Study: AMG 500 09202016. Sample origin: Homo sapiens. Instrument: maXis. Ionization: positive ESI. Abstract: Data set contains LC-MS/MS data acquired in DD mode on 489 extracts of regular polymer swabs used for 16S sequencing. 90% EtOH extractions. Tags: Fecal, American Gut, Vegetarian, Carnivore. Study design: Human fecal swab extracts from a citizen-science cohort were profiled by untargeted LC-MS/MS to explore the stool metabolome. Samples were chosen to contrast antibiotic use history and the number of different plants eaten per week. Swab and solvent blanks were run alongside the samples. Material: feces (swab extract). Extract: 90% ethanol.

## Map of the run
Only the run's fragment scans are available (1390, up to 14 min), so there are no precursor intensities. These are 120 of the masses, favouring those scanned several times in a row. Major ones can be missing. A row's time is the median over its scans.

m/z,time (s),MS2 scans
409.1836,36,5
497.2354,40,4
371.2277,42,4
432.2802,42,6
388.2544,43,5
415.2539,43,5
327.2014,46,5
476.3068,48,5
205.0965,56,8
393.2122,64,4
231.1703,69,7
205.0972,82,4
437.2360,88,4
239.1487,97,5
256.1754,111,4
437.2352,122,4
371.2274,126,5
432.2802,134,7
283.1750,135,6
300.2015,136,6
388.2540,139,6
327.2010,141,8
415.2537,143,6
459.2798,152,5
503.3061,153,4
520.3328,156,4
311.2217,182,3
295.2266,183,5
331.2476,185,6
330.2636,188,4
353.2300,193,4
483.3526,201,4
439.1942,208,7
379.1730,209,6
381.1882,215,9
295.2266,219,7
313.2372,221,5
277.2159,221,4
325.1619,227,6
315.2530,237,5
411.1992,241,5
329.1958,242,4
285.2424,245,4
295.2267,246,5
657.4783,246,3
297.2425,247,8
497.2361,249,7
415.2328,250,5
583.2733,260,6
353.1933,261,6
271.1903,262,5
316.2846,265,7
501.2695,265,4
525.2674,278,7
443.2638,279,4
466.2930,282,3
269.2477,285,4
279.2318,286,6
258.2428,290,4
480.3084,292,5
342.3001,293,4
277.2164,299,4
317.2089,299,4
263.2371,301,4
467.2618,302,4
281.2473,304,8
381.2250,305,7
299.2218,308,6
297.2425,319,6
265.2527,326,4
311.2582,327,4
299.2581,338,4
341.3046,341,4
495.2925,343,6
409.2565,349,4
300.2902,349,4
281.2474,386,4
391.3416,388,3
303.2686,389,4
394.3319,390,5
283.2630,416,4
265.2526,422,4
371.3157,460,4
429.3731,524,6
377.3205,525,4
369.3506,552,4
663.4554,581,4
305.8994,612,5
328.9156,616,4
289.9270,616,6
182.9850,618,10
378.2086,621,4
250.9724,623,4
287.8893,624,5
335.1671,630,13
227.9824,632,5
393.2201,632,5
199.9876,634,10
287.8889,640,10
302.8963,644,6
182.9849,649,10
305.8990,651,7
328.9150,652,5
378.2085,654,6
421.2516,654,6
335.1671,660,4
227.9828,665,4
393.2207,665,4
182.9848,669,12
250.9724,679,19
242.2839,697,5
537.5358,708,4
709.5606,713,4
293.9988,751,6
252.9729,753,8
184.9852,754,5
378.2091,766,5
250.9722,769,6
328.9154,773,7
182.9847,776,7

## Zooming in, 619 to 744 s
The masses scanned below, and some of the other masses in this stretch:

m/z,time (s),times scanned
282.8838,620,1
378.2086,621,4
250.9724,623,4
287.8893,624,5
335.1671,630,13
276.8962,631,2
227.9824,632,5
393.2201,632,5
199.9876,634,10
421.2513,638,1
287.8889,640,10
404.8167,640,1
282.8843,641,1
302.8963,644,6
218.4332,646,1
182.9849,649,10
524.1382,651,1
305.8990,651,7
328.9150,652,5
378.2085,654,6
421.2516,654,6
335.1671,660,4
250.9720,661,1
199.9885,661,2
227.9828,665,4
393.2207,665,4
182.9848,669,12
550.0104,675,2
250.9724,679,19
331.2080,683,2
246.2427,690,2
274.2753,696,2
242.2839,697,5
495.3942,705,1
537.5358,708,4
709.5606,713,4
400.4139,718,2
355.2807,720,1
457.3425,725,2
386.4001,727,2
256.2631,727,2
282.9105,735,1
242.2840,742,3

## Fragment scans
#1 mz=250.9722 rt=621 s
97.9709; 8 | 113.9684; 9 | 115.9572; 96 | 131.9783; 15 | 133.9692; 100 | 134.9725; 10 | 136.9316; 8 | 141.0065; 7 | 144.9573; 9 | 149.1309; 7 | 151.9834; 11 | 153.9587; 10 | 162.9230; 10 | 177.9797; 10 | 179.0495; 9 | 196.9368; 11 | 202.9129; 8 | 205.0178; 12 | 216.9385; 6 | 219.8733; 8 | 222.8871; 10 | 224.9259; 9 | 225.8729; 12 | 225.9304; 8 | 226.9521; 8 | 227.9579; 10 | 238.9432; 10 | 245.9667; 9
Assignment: Reads as inorganic or metal-containing ion. (p = 0.65)

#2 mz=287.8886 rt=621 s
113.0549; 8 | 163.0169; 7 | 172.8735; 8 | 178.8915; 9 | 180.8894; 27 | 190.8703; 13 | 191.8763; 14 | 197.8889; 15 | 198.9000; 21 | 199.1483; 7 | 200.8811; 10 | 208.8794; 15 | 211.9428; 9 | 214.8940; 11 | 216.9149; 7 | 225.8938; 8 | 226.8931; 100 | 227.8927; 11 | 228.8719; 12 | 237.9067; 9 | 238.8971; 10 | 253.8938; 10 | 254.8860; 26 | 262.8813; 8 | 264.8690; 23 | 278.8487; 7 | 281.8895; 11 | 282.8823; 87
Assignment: Reads as inorganic or metal-containing ion. (p = 0.80)

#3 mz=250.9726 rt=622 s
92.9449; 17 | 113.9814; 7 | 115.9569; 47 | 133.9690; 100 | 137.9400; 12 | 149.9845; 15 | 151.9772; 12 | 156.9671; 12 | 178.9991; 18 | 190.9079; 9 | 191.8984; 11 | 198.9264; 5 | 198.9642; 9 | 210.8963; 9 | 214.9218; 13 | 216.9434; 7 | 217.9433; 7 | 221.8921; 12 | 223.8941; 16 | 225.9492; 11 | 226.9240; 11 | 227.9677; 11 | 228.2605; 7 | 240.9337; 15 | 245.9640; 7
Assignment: Reads as inorganic or metal-containing ion. (p = 0.65)

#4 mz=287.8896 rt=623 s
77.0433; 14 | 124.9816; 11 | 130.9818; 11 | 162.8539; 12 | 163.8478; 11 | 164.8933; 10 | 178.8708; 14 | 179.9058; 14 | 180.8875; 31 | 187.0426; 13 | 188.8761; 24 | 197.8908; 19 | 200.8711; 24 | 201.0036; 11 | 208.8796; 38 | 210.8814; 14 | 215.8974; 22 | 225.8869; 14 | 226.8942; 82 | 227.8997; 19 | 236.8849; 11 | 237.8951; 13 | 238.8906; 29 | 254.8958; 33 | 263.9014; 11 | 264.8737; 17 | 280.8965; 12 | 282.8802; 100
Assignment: Reads as inorganic or metal-containing ion. (p = 0.65)

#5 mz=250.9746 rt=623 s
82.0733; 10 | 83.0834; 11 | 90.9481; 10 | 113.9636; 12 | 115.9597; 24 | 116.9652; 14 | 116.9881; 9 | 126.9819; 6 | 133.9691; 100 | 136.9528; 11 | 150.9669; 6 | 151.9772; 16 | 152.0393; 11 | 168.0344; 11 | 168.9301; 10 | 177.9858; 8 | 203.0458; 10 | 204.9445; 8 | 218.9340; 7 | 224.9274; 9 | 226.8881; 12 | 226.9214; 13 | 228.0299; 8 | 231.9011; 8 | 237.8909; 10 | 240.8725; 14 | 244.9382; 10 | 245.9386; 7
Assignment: Reads as inorganic or metal-containing ion. (p = 0.65)

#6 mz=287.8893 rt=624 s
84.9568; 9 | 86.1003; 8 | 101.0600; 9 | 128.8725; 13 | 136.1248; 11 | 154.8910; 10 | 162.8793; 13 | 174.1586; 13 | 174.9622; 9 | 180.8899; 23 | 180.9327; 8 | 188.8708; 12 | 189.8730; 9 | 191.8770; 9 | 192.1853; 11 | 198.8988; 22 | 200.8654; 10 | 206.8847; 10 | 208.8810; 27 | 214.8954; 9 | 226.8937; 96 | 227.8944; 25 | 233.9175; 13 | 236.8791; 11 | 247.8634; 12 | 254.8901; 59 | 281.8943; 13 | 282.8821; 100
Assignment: Reads as inorganic or metal-containing ion. (p = 0.65)

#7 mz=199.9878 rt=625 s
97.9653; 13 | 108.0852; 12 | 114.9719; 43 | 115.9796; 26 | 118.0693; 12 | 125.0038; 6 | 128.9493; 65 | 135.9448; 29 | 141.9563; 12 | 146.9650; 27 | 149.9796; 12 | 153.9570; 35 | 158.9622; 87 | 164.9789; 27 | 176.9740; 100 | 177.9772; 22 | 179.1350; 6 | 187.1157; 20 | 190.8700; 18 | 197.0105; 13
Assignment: Reads as inorganic or metal-containing ion. (p = 0.80)

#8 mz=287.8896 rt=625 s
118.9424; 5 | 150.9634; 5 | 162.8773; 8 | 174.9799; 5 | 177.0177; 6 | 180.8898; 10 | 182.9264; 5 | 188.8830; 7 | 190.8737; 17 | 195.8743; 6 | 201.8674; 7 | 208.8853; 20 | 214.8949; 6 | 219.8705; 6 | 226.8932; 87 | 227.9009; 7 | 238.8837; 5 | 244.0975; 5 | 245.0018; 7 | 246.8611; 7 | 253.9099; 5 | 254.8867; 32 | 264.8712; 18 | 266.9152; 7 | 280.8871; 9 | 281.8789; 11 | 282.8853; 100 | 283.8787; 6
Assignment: Reads as inorganic or metal-containing ion. (p = 0.80)

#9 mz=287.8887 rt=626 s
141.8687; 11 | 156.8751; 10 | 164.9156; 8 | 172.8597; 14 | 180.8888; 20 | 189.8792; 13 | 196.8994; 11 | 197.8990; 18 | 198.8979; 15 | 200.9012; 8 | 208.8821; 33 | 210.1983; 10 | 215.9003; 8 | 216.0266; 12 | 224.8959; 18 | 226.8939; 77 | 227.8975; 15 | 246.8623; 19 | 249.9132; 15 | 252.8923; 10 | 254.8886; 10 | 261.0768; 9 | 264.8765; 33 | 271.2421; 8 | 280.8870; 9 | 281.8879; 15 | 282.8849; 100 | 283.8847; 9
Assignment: Reads as inorganic or metal-containing ion. (p = 0.65)

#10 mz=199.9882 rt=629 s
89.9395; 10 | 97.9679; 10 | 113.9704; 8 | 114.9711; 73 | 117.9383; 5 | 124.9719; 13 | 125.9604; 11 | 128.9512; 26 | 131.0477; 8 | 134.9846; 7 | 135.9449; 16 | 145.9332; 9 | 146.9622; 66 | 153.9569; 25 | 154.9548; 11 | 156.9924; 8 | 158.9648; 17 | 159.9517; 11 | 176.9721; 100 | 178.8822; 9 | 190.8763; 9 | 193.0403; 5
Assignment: Reads as inorganic or metal-containing ion. (p = 0.80)

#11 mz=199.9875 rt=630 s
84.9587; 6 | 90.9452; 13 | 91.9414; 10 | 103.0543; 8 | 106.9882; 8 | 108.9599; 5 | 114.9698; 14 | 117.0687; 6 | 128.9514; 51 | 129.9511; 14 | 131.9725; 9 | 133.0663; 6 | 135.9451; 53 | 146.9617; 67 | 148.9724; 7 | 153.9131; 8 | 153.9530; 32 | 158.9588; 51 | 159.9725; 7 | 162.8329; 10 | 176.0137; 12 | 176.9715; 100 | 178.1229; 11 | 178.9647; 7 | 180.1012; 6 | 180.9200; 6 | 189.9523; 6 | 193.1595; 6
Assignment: Reads as inorganic or metal-containing ion. (p = 0.80)

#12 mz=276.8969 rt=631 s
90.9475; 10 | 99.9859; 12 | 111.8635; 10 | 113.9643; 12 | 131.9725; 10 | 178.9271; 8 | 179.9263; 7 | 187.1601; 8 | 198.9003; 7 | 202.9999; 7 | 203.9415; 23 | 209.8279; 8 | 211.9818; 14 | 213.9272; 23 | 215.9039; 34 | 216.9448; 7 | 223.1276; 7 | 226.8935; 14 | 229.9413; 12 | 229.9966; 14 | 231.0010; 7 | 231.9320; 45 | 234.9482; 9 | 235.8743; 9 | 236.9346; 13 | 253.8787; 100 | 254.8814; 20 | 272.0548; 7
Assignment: Reads as inorganic or metal-containing ion. (p = 0.65)

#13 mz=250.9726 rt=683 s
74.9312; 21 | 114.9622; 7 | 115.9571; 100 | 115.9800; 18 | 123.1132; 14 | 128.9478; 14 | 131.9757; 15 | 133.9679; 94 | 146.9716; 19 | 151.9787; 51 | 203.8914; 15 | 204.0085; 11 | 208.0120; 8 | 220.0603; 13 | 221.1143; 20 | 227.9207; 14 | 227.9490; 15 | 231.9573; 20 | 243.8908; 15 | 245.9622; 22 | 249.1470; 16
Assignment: Reads as inorganic or metal-containing ion. (p = 0.65)

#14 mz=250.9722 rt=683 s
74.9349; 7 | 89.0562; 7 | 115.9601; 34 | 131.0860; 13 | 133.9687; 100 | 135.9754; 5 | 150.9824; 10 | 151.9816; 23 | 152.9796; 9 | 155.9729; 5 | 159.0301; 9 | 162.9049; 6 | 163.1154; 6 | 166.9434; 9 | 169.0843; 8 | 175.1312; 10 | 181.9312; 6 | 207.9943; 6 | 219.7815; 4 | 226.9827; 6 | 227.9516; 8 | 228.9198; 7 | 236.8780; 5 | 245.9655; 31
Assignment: Reads as inorganic or metal-containing ion. (p = 0.80)

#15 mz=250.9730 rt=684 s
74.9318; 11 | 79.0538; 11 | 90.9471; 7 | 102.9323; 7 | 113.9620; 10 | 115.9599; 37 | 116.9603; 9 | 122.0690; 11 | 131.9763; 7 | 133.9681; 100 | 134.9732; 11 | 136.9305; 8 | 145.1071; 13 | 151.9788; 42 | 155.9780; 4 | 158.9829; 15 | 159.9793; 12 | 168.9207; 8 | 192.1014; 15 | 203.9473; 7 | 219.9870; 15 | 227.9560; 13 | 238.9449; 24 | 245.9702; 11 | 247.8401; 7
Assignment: Reads as inorganic or metal-containing ion. (p = 0.65)

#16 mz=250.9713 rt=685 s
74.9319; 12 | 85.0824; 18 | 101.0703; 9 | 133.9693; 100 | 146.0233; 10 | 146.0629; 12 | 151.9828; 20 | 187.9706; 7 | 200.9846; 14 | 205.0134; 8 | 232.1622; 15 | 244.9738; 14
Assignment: Reads as inorganic or metal-containing ion. This scan alone may not settle the call. (p = 0.73)

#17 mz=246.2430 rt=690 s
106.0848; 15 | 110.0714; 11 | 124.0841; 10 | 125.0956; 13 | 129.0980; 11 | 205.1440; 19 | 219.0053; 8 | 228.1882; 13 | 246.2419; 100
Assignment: Composition C14H32NO2+; not identified further. This scan alone may not settle the call.

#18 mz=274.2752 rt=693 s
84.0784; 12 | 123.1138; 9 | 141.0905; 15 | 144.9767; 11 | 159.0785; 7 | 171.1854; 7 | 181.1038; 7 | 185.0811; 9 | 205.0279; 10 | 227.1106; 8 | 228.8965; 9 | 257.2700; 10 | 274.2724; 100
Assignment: Ion formula probably C16H36NO2+. This scan alone may not settle the call.

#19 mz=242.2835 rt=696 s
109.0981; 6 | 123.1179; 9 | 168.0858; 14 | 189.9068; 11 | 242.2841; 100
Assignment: Ion formula probably C16H36N+.

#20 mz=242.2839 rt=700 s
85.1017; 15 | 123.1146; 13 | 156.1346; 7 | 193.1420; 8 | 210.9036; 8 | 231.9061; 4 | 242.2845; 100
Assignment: Ion formula probably C16H36N+.

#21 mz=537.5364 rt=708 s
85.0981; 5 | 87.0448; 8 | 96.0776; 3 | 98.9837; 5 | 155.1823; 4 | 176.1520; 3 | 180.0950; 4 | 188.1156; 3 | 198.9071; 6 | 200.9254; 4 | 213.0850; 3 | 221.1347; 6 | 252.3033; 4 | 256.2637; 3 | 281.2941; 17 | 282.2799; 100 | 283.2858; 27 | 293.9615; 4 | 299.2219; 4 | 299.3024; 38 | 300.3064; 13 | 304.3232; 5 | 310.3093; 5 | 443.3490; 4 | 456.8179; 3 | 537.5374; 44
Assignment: Ion formula probably C34H69N2O2+. This scan alone may not settle the call.

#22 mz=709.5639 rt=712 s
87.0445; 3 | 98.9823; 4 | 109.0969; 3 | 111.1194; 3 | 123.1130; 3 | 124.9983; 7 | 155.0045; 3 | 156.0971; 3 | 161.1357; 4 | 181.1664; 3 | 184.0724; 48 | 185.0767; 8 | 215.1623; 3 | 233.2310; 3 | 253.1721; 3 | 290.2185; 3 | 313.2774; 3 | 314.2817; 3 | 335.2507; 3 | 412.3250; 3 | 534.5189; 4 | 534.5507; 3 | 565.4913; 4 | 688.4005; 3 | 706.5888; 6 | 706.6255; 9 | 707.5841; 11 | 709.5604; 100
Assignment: Probably SM 36:3;O2, C41H79N2O6P, as [M+H-H2O]+. (p = 0.75).
Annotated peaks:
  87.0445 C4H7O2+
  184.0724 C5H15NO4P+
  314.2817 C22H36N+
  709.5604 C41H78N2O5P+ precursor

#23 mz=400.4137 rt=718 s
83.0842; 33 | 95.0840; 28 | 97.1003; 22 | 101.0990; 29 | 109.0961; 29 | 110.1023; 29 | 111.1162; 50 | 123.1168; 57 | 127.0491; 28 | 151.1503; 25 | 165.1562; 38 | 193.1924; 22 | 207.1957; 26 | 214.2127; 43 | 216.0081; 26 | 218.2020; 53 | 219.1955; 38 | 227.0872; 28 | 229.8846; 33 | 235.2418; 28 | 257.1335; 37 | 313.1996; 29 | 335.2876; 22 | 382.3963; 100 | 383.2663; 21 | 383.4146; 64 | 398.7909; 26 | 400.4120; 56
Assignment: Fragments with one fitting formula: 127.0491 C5H7N2O2+, 123.1168 C9H15+, 111.1162 C8H15+, 97.1003 C7H13+. Formula: undetermined. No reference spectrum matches.

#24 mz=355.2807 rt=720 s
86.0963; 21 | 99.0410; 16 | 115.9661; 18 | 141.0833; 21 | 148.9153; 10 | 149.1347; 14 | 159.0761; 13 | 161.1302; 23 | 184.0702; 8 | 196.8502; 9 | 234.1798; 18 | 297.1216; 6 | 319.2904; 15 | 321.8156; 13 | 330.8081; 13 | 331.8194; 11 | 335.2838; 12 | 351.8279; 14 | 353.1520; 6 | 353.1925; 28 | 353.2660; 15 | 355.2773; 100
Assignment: Fragments with one fitting formula: 86.0963 C5H12N+. Formula: undetermined. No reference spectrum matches.

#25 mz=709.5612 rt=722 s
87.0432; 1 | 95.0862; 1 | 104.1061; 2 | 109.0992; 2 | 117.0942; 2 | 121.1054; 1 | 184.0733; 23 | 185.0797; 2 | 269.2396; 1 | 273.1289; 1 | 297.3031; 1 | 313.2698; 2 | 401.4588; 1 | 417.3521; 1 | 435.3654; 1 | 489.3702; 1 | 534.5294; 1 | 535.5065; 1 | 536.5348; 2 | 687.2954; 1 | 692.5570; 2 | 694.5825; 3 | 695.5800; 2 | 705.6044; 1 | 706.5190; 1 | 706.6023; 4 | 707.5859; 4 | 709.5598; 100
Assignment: Tentatively the lipid SM 36:3;O2 (C41H79N2O6P, [M+H-H2O]+). This scan alone may not settle the call. (p = 0.65).
Annotated peaks:
  87.0432 C4H7O2+
  104.1061 C5H14NO+
  184.0733 C5H15NO4P+
  709.5598 C41H78N2O5P+ precursor

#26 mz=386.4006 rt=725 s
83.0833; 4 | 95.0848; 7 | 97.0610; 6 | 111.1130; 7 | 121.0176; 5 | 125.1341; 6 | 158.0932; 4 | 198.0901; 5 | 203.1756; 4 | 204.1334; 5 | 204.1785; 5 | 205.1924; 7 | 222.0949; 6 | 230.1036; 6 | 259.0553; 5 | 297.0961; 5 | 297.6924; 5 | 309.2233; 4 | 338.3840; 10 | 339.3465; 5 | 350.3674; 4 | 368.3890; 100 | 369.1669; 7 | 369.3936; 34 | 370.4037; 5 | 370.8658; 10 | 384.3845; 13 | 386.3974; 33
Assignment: Losses from the precursor: H2O to 368.3890. Fragments with one fitting formula: 95.0848 C7H11+. Formula: undetermined. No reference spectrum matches.

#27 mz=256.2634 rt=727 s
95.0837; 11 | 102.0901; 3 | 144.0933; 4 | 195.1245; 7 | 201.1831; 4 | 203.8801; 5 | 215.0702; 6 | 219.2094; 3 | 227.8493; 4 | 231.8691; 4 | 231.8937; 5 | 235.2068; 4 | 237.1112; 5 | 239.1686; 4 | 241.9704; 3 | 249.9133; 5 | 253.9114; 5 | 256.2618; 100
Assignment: Composition C16H34NO+; not identified further. This scan alone may not settle the call.

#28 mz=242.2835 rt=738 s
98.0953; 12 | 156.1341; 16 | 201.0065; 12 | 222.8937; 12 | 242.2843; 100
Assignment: Ion formula probably C16H36N+.

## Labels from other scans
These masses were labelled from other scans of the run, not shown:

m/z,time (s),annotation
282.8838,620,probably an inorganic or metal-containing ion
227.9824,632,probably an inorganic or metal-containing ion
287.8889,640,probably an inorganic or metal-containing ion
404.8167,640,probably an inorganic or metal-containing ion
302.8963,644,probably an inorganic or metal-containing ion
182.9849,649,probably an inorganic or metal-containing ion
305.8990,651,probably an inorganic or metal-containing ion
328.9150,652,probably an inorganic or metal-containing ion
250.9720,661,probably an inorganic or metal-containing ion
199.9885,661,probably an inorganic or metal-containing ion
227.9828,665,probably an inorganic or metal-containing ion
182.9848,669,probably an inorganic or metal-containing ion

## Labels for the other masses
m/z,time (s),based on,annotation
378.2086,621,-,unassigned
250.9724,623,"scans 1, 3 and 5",probably an inorganic or metal-containing ion
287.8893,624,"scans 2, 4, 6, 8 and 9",probably an inorganic or metal-containing ion
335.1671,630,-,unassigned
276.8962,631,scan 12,probably an inorganic or metal-containing ion
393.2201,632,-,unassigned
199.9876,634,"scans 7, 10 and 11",probably an inorganic or metal-containing ion
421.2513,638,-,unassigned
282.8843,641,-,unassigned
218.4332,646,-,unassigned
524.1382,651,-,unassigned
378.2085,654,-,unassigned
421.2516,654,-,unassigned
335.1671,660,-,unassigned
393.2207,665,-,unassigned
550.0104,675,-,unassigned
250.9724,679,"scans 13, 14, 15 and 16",probably an inorganic or metal-containing ion
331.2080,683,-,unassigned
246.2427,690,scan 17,probably C14H32NO2+
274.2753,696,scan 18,tentatively C16H36NO2+
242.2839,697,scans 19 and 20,tentatively C16H36N+
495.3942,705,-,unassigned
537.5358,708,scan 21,tentatively C34H69N2O2+
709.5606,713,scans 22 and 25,"likely SM 36:3;O2, C41H79N2O6P [M+H-H2O]+"
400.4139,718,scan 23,unassigned
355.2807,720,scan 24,unassigned
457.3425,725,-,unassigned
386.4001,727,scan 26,unassigned
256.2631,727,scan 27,probably C16H34NO+
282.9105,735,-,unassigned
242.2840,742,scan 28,tentatively C16H36N+